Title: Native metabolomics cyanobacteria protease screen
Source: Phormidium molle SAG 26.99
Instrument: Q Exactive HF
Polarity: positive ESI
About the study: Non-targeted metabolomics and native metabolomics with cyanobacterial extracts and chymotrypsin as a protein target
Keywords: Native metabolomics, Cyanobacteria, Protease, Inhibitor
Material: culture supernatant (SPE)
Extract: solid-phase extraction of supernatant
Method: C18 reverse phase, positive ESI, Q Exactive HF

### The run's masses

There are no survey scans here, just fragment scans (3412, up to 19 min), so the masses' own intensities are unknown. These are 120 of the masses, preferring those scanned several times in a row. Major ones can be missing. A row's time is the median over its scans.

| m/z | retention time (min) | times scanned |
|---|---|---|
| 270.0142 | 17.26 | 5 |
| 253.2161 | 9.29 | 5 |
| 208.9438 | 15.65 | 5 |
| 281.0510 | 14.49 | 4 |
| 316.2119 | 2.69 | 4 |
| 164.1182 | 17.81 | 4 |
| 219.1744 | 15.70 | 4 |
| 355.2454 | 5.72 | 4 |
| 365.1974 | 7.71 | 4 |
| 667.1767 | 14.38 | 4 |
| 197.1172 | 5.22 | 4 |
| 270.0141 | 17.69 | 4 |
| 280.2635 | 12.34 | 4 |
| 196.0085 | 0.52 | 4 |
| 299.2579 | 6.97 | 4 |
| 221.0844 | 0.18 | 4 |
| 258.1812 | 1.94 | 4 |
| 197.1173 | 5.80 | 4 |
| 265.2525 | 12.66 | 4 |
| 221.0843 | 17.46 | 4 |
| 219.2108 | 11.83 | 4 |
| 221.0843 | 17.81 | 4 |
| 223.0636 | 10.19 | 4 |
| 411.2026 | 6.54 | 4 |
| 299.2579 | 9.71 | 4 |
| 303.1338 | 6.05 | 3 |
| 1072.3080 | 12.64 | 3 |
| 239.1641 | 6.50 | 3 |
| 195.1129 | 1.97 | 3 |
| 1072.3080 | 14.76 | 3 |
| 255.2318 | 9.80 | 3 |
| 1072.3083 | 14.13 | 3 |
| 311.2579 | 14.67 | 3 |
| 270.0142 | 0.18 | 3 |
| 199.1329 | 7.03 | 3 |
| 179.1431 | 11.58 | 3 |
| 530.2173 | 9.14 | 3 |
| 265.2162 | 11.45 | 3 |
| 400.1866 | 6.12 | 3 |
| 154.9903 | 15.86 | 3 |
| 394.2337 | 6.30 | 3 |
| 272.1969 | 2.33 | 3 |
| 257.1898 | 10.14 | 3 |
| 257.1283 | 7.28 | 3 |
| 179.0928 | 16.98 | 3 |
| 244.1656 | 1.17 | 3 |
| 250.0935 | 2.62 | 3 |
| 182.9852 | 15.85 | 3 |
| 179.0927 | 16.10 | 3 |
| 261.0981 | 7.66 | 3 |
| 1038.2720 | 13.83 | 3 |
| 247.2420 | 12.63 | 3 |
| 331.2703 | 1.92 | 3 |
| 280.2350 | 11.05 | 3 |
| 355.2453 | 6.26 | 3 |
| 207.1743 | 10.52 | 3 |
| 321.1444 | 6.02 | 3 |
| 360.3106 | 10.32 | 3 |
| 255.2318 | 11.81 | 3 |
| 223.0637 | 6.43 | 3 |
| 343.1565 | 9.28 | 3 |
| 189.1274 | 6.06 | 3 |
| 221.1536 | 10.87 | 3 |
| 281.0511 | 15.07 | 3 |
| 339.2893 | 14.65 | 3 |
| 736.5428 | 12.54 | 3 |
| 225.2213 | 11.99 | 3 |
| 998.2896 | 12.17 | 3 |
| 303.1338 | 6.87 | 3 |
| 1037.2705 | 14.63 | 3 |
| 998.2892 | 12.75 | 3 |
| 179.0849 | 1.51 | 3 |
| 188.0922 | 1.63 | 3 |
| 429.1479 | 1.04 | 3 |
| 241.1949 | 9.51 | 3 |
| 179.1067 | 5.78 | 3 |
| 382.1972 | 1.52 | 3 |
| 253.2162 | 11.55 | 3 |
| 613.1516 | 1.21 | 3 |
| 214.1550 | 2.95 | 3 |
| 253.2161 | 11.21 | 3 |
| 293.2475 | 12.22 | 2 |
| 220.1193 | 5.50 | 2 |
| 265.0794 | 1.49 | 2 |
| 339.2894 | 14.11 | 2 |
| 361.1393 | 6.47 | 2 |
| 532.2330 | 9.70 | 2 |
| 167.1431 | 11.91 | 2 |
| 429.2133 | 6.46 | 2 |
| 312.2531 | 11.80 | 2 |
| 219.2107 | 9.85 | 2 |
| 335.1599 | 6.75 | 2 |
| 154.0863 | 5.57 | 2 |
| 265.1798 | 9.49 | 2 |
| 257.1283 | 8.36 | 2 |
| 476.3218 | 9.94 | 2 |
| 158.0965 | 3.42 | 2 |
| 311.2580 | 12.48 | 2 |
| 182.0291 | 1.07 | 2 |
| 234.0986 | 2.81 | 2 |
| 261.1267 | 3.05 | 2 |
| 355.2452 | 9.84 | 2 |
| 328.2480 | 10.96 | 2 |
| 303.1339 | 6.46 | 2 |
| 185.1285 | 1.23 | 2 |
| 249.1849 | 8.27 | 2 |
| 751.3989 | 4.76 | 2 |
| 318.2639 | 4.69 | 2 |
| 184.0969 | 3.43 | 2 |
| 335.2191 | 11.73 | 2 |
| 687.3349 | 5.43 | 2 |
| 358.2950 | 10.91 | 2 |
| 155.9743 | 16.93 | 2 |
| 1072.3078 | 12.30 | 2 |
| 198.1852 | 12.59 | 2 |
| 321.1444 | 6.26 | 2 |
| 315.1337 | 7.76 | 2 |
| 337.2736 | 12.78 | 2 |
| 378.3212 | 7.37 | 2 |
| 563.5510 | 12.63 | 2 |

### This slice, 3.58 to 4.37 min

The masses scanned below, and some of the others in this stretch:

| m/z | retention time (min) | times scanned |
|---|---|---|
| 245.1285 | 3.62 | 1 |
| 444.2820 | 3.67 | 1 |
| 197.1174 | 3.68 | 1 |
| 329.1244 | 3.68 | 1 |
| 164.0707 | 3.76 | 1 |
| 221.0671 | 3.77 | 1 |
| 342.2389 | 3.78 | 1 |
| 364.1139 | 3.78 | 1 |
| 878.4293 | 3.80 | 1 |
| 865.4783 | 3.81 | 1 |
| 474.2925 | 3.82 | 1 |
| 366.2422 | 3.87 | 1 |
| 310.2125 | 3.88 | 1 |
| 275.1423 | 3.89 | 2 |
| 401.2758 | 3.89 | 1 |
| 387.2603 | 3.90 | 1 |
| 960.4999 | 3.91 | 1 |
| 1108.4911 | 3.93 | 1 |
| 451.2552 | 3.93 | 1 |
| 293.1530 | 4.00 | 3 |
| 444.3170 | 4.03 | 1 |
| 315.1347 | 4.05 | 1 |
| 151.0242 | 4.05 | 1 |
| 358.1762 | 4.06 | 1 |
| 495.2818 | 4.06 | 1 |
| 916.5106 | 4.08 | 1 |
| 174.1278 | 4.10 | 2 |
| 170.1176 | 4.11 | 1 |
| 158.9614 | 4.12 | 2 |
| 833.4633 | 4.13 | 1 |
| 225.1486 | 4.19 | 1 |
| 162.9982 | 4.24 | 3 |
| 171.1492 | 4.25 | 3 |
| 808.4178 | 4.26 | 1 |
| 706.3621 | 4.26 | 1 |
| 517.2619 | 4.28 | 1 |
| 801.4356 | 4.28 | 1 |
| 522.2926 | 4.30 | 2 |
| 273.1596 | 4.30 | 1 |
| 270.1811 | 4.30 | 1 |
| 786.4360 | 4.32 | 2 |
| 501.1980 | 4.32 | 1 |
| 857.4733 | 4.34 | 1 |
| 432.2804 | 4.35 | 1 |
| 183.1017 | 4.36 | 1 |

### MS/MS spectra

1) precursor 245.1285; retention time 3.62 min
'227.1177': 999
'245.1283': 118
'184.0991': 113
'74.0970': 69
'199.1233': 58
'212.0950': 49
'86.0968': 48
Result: Ion formula C14H17N2O2+; adduct and structure open.
Annotated peaks: m/z 74.0970 C4H12N+ (loss of C10H5NO2); m/z 86.0968 C5H12N+ (loss of C9H5NO2); m/z 184.0991 C12H12N2+•; m/z 199.1233 C13H15N2+ (loss of CH2O2); m/z 227.1177 C14H15N2O+ (loss of H2O); m/z 245.1283 precursor

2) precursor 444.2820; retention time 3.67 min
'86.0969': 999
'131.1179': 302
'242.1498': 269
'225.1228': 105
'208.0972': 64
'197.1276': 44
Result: C20H38N5O6+; most likely C20H37N5O6 as [M+H]+. No structure assigned.
Annotated peaks: m/z 86.0969 C5H12N+; m/z 131.1179 C6H15N2O+; m/z 208.0972 C11H14NO3+; m/z 225.1228 C9H15N5O2+•; m/z 242.1498 C11H20N3O3+

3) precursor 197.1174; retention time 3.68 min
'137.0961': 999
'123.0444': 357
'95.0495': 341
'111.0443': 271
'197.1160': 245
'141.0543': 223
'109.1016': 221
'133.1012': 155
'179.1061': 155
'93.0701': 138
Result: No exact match. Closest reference: 3-hydroxy-4-decenoic acid, CCCCCC=CC(O)CC(=O)O ([M+H-H2O]+ 169.1223), shifted by +27.9949 (+CO). That gives C11H17O3+. The link is tentative.
Annotated peaks: m/z 93.0701 C7H9+ (loss of C4H8O3); m/z 95.0495 C6H7O+ (loss of C5H10O2); m/z 109.1016 C8H13+ (loss of C3H4O3); m/z 111.0443 C6H7O2+ (loss of C5H10O); m/z 123.0444 C7H7O2+ (loss of C4H10O); m/z 133.1012 C10H13+ (loss of CH2O2 + H2O); m/z 137.0961 C9H13O+ (loss of C2H4O2); m/z 141.0543 C7H9O3+ (loss of C4H8); m/z 197.1160 precursor

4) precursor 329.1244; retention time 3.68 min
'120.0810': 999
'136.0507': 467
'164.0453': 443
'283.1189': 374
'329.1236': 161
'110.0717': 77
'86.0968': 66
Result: Ion formula probably C16H17N4O4+. Class: Carboxylic acids and derivatives.
Annotated peaks: m/z 110.0717 C5H8N3+; m/z 120.0810 C8H10N+; m/z 136.0507 C6H6N3O+ (loss of C10H11NO3); m/z 164.0453 C7H6N3O2+ (loss of C9H11NO2); m/z 283.1189 C15H15N4O2+ (loss of CH2O2); m/z 329.1236 precursor

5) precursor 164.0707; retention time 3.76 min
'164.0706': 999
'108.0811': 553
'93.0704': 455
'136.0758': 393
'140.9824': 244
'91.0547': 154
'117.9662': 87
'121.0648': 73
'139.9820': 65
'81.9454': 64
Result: Ion formula C9H10NO2+; adduct and structure open.
Annotated peaks: m/z 91.0547 C7H7+ (loss of C2H3NO2); m/z 93.0704 C7H9+ (loss of C2HNO2); m/z 108.0811 C7H10N+ (loss of C2O2); m/z 121.0648 C8H9O+ (loss of HNCO); m/z 136.0758 C8H10NO+ (loss of CO); m/z 164.0706 precursor

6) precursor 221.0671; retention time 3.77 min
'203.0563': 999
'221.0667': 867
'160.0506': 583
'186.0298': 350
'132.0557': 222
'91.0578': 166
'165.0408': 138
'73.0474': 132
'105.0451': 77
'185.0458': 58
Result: 6-propionylpteridine-2,4(1H,3H)-dione, C9H8N4O3, [M+H]+, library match (level 2). SMILES c1nc2[nH]c(=O)[nH]c(=O)c2nc1C(=O)CC No standard was run, so an isomer is possible.
Annotated peaks: m/z 105.0451 C6H5N2+ (loss of C3H4N2O3); m/z 132.0557 C7H6N3+ (loss of C2H3NO3); m/z 160.0506 C8H6N3O+ (loss of CH3NO2); m/z 165.0408 C6H5N4O2+ (*c1cnc2[nH]c(=O)[nH]c(=O)c2n1); m/z 185.0458 C9H5N4O+ (loss of 2 H2O); m/z 203.0563 C9H7N4O2+ (loss of H2O); m/z 221.0667 precursor

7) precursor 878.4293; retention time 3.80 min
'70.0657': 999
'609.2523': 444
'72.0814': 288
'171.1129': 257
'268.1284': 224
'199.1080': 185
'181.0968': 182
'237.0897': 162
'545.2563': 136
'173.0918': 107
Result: Small ions: 171.1129 C8H15N2O2+, 72.0814 C4H10N+, 70.0657 C4H8N+. Possible markers: 70.0657 (proline immonium).

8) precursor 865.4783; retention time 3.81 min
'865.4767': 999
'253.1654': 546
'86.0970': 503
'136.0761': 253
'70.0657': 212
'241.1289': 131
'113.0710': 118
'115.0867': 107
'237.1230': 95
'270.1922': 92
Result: Small ions: 136.0761 C8H10NO+, 115.0867 C5H11N2O+, 113.0710 C5H9N2O+, 86.0970 C5H12N+, 70.0657 C4H8N+. Possible markers: 136.0761 (tyrosine immonium), 86.0970 (leucine or isoleucine immonium), 70.0657 (proline immonium).

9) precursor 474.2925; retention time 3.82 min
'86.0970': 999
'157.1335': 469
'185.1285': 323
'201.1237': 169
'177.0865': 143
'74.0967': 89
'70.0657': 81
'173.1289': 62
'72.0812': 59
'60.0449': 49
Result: Ion formula probably C21H40N5O7+. This spectrum alone may not be enough to confirm it.
Annotated peaks: m/z 60.0449 C2H6NO+; m/z 70.0657 C4H8N+; m/z 72.0812 C4H10N+; m/z 74.0967 C4H12N+; m/z 86.0970 C5H12N+; m/z 157.1335 C8H17N2O+; m/z 173.1289 C8H17N2O2+; m/z 185.1285 C9H17N2O2+; m/z 201.1237 C9H17N2O3+

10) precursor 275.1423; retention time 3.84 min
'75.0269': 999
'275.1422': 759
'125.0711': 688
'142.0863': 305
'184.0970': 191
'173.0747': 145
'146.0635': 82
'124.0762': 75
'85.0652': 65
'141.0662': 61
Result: Ion formula C12H23N2O3S+; adduct and structure open. Class: Carboxylic acids and derivatives.
Annotated peaks: m/z 75.0269 C3H7S+; m/z 85.0652 C5H9O+ (loss of C7H14N2O2S); m/z 124.0762 C7H10NO+ (loss of C5H13NO2S); m/z 125.0711 C6H9N2O+ (loss of C6H14O2S); m/z 141.0662 C6H9N2O2+ (loss of C6H14OS); m/z 142.0863 C7H12NO2+ (loss of C5H11NOS); m/z 146.0635 C6H12NOS+ (loss of C6H11NO2); m/z 173.0747 C7H13N2OS+ (loss of C5H10O2); m/z 184.0970 C9H14NO3+ (loss of C3H9NS); m/z 275.1422 precursor

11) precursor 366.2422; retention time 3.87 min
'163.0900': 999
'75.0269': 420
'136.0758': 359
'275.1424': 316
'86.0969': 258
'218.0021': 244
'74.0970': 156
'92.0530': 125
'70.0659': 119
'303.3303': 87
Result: Small ions: 136.0758 C8H10NO+, 86.0969 C5H12N+, 74.0970 C4H12N+. Possible markers: 136.0758 (tyrosine immonium), 86.0969 (leucine or isoleucine immonium).

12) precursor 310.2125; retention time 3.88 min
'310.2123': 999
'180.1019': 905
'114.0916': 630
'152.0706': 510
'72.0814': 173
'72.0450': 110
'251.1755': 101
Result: Ion formula C16H28N3O3+; adduct and structure open.
Annotated peaks: m/z 72.0450 C3H6NO+; m/z 72.0814 C4H10N+; m/z 114.0916 C6H12NO+ (loss of C10H16N2O2); m/z 152.0706 C8H10NO2+ (loss of C8H18N2O); m/z 180.1019 C10H14NO2+ (loss of C6H14N2O); m/z 251.1755 C14H23N2O2+ (loss of C2H5NO); m/z 310.2123 precursor

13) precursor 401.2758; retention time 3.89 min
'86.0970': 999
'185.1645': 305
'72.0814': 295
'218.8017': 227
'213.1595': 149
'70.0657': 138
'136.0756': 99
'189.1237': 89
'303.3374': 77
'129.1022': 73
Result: C19H37N4O5+; most likely C19H36N4O5 as [M+H]+. No structure assigned. Class: Polypeptides.
Annotated peaks: m/z 70.0657 C4H8N+; m/z 72.0814 C4H10N+; m/z 86.0970 C5H12N+; m/z 129.1022 C6H13N2O+; m/z 136.0756 C8H10NO+; m/z 185.1645 C10H21N2O+; m/z 189.1237 C8H17N2O3+; m/z 213.1595 C11H21N2O2+ (loss of C8H16N2O3)

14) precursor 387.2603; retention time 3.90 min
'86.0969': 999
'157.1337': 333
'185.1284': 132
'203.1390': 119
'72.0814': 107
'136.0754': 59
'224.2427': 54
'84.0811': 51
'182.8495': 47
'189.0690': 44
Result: C18H35N4O5+; most likely C18H34N4O5 as [M+H]+. No structure assigned.
Possible structures for C18H34N4O5 [M+H]+ (probability): CCC(C)C(N)C(=O)NC(C)C(=O)NC(C)C(=O)NC(C(=O)O)C(C)CC, p=5%; CC(C)CC(N)C(=O)NC(C)C(=O)NC(C)C(=O)NC(CC(C)C)C(=O)O (in silico), p=4%; CC(C)CC(NC(=O)C(C)NC(=O)C(CC(C)C)NC(=O)C(C)N)C(=O)O, p=4%; none of these, p=87%
Annotated peaks: m/z 72.0814 C4H10N+; m/z 84.0811 C5H10N+; m/z 86.0969 C5H12N+; m/z 136.0754 C8H10NO+; m/z 157.1337 C8H17N2O+; m/z 185.1284 C9H17N2O2+; m/z 203.1390 C9H19N2O3+ (loss of C9H16N2O2)

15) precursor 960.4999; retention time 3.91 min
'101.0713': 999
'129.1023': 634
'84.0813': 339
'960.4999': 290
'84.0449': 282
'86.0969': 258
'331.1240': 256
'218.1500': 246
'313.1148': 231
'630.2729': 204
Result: Small ions: 129.1023 C6H13N2O+, 101.0713 C4H9N2O+, 86.0969 C5H12N+, 84.0813 C5H10N+, 84.0449 C4H6NO+. Possible markers: 86.0969 (leucine or isoleucine immonium), 84.0813 (lysine or pipecolate immonium), 84.0449 (glutamate or glutamine fragment).

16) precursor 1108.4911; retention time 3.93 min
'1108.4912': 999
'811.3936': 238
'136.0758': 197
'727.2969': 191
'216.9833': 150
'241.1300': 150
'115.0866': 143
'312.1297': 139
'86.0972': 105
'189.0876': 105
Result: Small ions: 136.0758 C8H10NO+, 115.0866 C5H11N2O+. Possible markers: 136.0758 (tyrosine immonium).

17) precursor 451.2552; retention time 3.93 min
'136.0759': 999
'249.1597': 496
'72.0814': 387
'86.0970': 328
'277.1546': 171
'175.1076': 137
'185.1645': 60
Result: C22H35N4O6+; most likely C22H34N4O6 as [M+H]+. No structure assigned. Class: Polypeptides.
Possible structures for C22H34N4O6 [M+H]+ (probability): CC(C)CC(NC(=O)C(N)Cc1ccc(O)cc1)C(=O)NCC(=O)NC(C(=O)O)C(C)C (in silico), p=8%; CCC(C)C(NC(=O)C(N)Cc1ccc(O)cc1)C(=O)NCC(=O)NC(C(=O)O)C(C)C (in silico), p=4%; none of these, p=88%
Annotated peaks: m/z 72.0814 C4H10N+; m/z 86.0970 C5H12N+; m/z 136.0759 C8H10NO+; m/z 175.1076 C7H15N2O3+; m/z 185.1645 C10H21N2O+; m/z 249.1597 C14H21N2O2+; m/z 277.1546 C15H21N2O3+ (loss of C7H14N2O3)

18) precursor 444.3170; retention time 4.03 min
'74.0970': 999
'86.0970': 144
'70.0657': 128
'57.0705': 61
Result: Small ions: 86.0970 C5H12N+, 74.0970 C4H12N+, 70.0657 C4H8N+, 57.0705 C4H9+.

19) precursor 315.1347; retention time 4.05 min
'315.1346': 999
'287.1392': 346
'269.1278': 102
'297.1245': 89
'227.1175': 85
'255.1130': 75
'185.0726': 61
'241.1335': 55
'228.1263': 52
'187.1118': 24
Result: C17H19N2O4+; most likely C17H18N2O4 as [M+H]+. No structure assigned.
Possible structures for C17H18N2O4 [M+H]+ (probability): C=CC1=C(C)C(=O)NC1=Cc1[nH]c(C=O)c(CCC(=O)O)c1C, p=14%; C=CC1=C(C)C(=Cc2[nH]c(C=O)c(CCC(=O)O)c2C)NC1=O, p=6%; none of these, p=80%
Annotated peaks: m/z 187.1118 C13H15O+ (loss of C4H4N2O3); m/z 228.1263 C14H16N2O+•; m/z 241.1335 C15H17N2O+ (loss of C2H2O3); m/z 255.1130 C15H15N2O2+ (loss of C2H4O2); m/z 287.1392 C16H19N2O3+ (loss of CO); m/z 297.1245 C17H17N2O3+ (loss of H2O); m/z 315.1346 precursor

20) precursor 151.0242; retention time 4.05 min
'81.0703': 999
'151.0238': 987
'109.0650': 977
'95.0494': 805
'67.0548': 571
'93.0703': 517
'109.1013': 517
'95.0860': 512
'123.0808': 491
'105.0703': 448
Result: Not annotated.

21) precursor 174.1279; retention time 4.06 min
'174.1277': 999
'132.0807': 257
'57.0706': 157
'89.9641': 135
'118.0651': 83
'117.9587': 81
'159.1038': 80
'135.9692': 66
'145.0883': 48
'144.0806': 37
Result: Tentatively 2,2,4-Trimethyl-1,2-dihydroquinoline, CC1=CC(C)(C)Nc2ccccc21 (C12H15N, [M+H]+).
Possible structures for C12H15N [M+H]+ (probability): 2,2,4-Trimethyl-1,2-dihydroquinoline, CC1=CC(C)(C)Nc2ccccc21, p=65%; 3-tert-butyl-1H-indole, CC(C)(C)c1c[nH]c2ccccc12, p=6%; 2-tert-butyl-3H-indole, CC(C)(C)C1=Nc2ccccc2C1, p=4%; none of these, p=25%
Annotated peaks: m/z 57.0706 C4H9+ (loss of C8H7N); m/z 118.0651 C8H8N+ (loss of C4H8); m/z 132.0807 C9H10N+ (loss of C3H6); m/z 144.0806 C10H10N+ (loss of C2H6); m/z 145.0883 C10H11N+•; m/z 159.1038 C11H13N+•; m/z 174.1277 precursor

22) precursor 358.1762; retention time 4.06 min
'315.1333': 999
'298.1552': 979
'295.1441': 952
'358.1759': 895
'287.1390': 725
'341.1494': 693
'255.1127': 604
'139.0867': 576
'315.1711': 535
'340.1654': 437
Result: Ion formula C19H24N3O4+; adduct and structure open.
Annotated peaks: m/z 139.0867 C7H11N2O+; m/z 255.1127 C15H15N2O2+ (loss of C4H9NO2); m/z 287.1390 C16H19N2O3+ (loss of C3H5NO); m/z 295.1441 C18H19N2O2+ (loss of CH5NO2); m/z 298.1552 C17H20N3O2+ (loss of C2H4O2); m/z 315.1711 C18H23N2O3+ (loss of HNCO); m/z 358.1759 precursor

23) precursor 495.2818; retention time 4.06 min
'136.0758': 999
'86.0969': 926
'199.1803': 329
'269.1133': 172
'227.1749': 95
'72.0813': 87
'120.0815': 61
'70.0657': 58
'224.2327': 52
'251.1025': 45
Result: Ion formula C24H39N4O7+; adduct and structure open. Class: Polypeptides.
Annotated peaks: m/z 70.0657 C4H8N+; m/z 72.0813 C4H10N+; m/z 86.0969 C5H12N+; m/z 120.0815 C8H10N+; m/z 136.0758 C8H10NO+; m/z 199.1803 C11H23N2O+; m/z 251.1025 C12H15N2O4+; m/z 269.1133 C12H17N2O5+

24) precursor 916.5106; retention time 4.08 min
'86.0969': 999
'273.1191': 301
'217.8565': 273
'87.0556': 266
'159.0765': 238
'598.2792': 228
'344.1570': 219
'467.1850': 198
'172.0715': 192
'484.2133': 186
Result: Small ions: 159.0765 C6H11N2O3+, 87.0556 C3H7N2O+, 86.0969 C5H12N+. Possible markers: 86.0969 (leucine or isoleucine immonium).

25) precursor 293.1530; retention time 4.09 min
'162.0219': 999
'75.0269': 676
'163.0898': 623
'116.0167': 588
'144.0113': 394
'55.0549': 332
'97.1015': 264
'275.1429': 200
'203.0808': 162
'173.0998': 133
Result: Ion formula C12H25N2O4S+; adduct and structure open. Class: Carboxylic acids and derivatives.
Possible structures for C12H24N2O4S [M+H]+ (probability): S-(1-hydroxy-3-methylhexan-3-yl)-cysteinylglycine, CCCC(C)(CCO)SCC(N)C(=O)NCC(=O)O, p=43%; CCCC(SCC(N)C(=O)NCC(=O)O)C(C)CO, p=6%; CCCC(C)(CCO)NC(CS)C(=O)NCC(=O)O, p=3%; none of these, p=48%
Annotated peaks: m/z 55.0549 C4H7+; m/z 75.0269 C3H7S+; m/z 97.1015 C7H13+ (loss of C5H12N2O4S); m/z 116.0167 C4H6NOS+ (loss of C8H19NO3); m/z 144.0113 C5H6NO2S+; m/z 162.0219 C5H8NO3S+ (loss of C7H17NO); m/z 163.0898 C6H15N2OS+ (loss of C6H10O3); m/z 173.0998 C9H17OS+ (loss of C3H8N2O3); m/z 275.1429 C12H23N2O3S+ (loss of H2O)

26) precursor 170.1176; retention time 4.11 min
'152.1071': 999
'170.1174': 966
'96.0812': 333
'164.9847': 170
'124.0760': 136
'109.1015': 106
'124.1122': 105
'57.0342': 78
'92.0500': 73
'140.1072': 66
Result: C9H16NO2+; most likely C9H15NO2 as [M+H]+. No structure assigned.
Annotated peaks: m/z 57.0342 C3H5O+ (loss of C6H11NO); m/z 92.0500 C6H6N+; m/z 96.0812 C6H10N+ (loss of C3H6O2); m/z 109.1015 C8H13+ (loss of CH3NO2); m/z 124.0760 C7H10NO+ (loss of C2H6O); m/z 124.1122 C8H14N+ (loss of CH2O2); m/z 140.1072 C8H14NO+ (loss of CH2O); m/z 152.1071 C9H14NO+ (loss of H2O); m/z 170.1174 precursor

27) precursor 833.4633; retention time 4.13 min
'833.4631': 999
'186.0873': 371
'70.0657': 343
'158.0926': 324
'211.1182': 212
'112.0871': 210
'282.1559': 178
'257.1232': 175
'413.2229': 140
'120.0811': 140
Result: Small ions: 158.0926 C6H12N3O2+, 120.0811 C8H10N+, 112.0871 C5H10N3+, 70.0657 C4H8N+. Possible markers: 120.0811 (phenylalanine immonium), 70.0657 (proline immonium).

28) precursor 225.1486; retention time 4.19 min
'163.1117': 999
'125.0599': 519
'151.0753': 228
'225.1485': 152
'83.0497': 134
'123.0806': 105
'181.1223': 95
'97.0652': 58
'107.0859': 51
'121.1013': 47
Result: Ion formula C13H21O3+; adduct and structure open.
Annotated peaks: m/z 83.0497 C5H7O+ (loss of C8H14O2); m/z 97.0652 C6H9O+ (loss of C7H12O2); m/z 107.0859 C8H11+ (loss of C5H10O3); m/z 121.1013 C9H13+ (loss of C4H8O3); m/z 123.0806 C8H11O+ (loss of C5H10O2); m/z 125.0599 C7H9O2+ (loss of C6H12O); m/z 151.0753 C9H11O2+ (loss of C4H10O); m/z 163.1117 C11H15O+ (loss of C2H6O2); m/z 181.1223 C11H17O2+ (loss of C2H4O); m/z 225.1485 precursor

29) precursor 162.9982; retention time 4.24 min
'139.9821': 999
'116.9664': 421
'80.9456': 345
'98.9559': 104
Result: Reads as inorganic or metal-containing ion.

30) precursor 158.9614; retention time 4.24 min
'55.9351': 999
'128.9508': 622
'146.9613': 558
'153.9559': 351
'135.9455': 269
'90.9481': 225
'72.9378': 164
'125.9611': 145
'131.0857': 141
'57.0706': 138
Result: Reads as salt cluster ion.

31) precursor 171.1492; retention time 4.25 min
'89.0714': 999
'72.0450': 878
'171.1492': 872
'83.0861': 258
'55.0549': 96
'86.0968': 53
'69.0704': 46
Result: C9H19N2O+; most likely C9H18N2O as [M+H]+. No structure assigned.
Possible structures for C9H18N2O [M+H]+ (probability): 3-Cyclohexyl-1,1-dimethylurea, CN(C)C(=O)NC1CCCCC1, p=28%; none of these, p=72%
Annotated peaks: m/z 55.0549 C4H7+ (loss of C5H12N2O); m/z 69.0704 C5H9+ (loss of C4H10N2O); m/z 72.0450 C3H6NO+ (loss of C6H13N); m/z 83.0861 C6H11+ (loss of C3H8N2O); m/z 86.0968 C5H12N+ (loss of C4H7NO); m/z 89.0714 C3H9N2O+ (loss of C6H10); m/z 171.1492 precursor

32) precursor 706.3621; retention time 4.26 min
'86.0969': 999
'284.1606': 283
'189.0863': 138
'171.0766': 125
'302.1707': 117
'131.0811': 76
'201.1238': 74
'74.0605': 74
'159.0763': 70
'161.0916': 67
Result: Small ions: 171.0766 C7H11N2O3+, 86.0969 C5H12N+, 74.0605 C3H8NO+. Possible markers: 86.0969 (leucine or isoleucine immonium).

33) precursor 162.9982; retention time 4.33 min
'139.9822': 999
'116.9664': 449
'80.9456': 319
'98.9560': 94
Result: Reads as inorganic or metal-containing ion.

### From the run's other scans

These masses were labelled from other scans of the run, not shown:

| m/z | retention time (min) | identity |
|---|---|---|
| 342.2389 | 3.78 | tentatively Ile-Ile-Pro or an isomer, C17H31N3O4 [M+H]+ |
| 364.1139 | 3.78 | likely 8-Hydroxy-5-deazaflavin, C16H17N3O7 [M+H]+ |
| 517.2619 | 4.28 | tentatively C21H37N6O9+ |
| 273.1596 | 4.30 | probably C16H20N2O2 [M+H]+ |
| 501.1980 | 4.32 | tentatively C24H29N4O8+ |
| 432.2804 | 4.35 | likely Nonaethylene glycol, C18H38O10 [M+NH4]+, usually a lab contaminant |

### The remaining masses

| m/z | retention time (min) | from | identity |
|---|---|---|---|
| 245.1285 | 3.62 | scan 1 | C14H17N2O2+ |
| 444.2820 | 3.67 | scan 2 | probably C20H37N5O6 [M+H]+ |
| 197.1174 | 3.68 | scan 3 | C11H17O3+ |
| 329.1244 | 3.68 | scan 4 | tentatively C16H17N4O4+ |
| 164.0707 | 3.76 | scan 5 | C9H10NO2+ |
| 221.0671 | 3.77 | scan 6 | putatively 6-propionylpteridine-2,4(1H,3H)-dione, C9H8N4O3 [M+H]+ |
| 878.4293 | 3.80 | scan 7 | unlabelled |
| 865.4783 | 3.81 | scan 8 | unlabelled |
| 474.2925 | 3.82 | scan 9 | tentatively C21H40N5O7+ |
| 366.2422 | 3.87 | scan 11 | unlabelled |
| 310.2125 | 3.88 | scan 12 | C16H28N3O3+ |
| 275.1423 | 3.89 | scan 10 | C12H23N2O3S+ |
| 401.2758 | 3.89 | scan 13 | probably C19H36N4O5 [M+H]+ |
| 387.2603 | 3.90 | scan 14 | probably C18H34N4O5 [M+H]+ |
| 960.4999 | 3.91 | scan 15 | unlabelled |
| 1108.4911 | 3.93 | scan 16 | unlabelled |
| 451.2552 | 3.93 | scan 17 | probably C22H34N4O6 [M+H]+ |
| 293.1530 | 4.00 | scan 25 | C12H25N2O4S+ |
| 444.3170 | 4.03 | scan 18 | unlabelled |
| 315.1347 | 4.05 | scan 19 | probably C17H18N2O4 [M+H]+ |
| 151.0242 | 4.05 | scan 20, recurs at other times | unlabelled (perhaps background, or a peak's tail) |
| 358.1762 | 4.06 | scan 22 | C19H24N3O4+ |
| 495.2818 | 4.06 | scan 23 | C24H39N4O7+ |
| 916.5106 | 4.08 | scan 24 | unlabelled |
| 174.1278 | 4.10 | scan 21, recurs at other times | tentatively 2,2,4-Trimethyl-1,2-dihydroquinoline, C12H15N [M+H]+, usually a lab contaminant (perhaps background, or a peak's tail) |
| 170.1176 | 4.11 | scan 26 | probably C9H15NO2 [M+H]+ |
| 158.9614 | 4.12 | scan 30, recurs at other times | probably a salt cluster ion (perhaps background, or a peak's tail) |
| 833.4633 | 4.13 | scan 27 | unlabelled |
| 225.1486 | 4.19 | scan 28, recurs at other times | C13H21O3+ (perhaps background, or a peak's tail) |
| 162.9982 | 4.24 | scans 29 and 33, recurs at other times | probably an inorganic or metal-containing ion (perhaps background, or a peak's tail) |
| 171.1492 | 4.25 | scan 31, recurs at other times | probably C9H18N2O [M+H]+ (perhaps background, or a peak's tail) |
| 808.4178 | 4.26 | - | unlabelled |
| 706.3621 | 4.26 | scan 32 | unlabelled |
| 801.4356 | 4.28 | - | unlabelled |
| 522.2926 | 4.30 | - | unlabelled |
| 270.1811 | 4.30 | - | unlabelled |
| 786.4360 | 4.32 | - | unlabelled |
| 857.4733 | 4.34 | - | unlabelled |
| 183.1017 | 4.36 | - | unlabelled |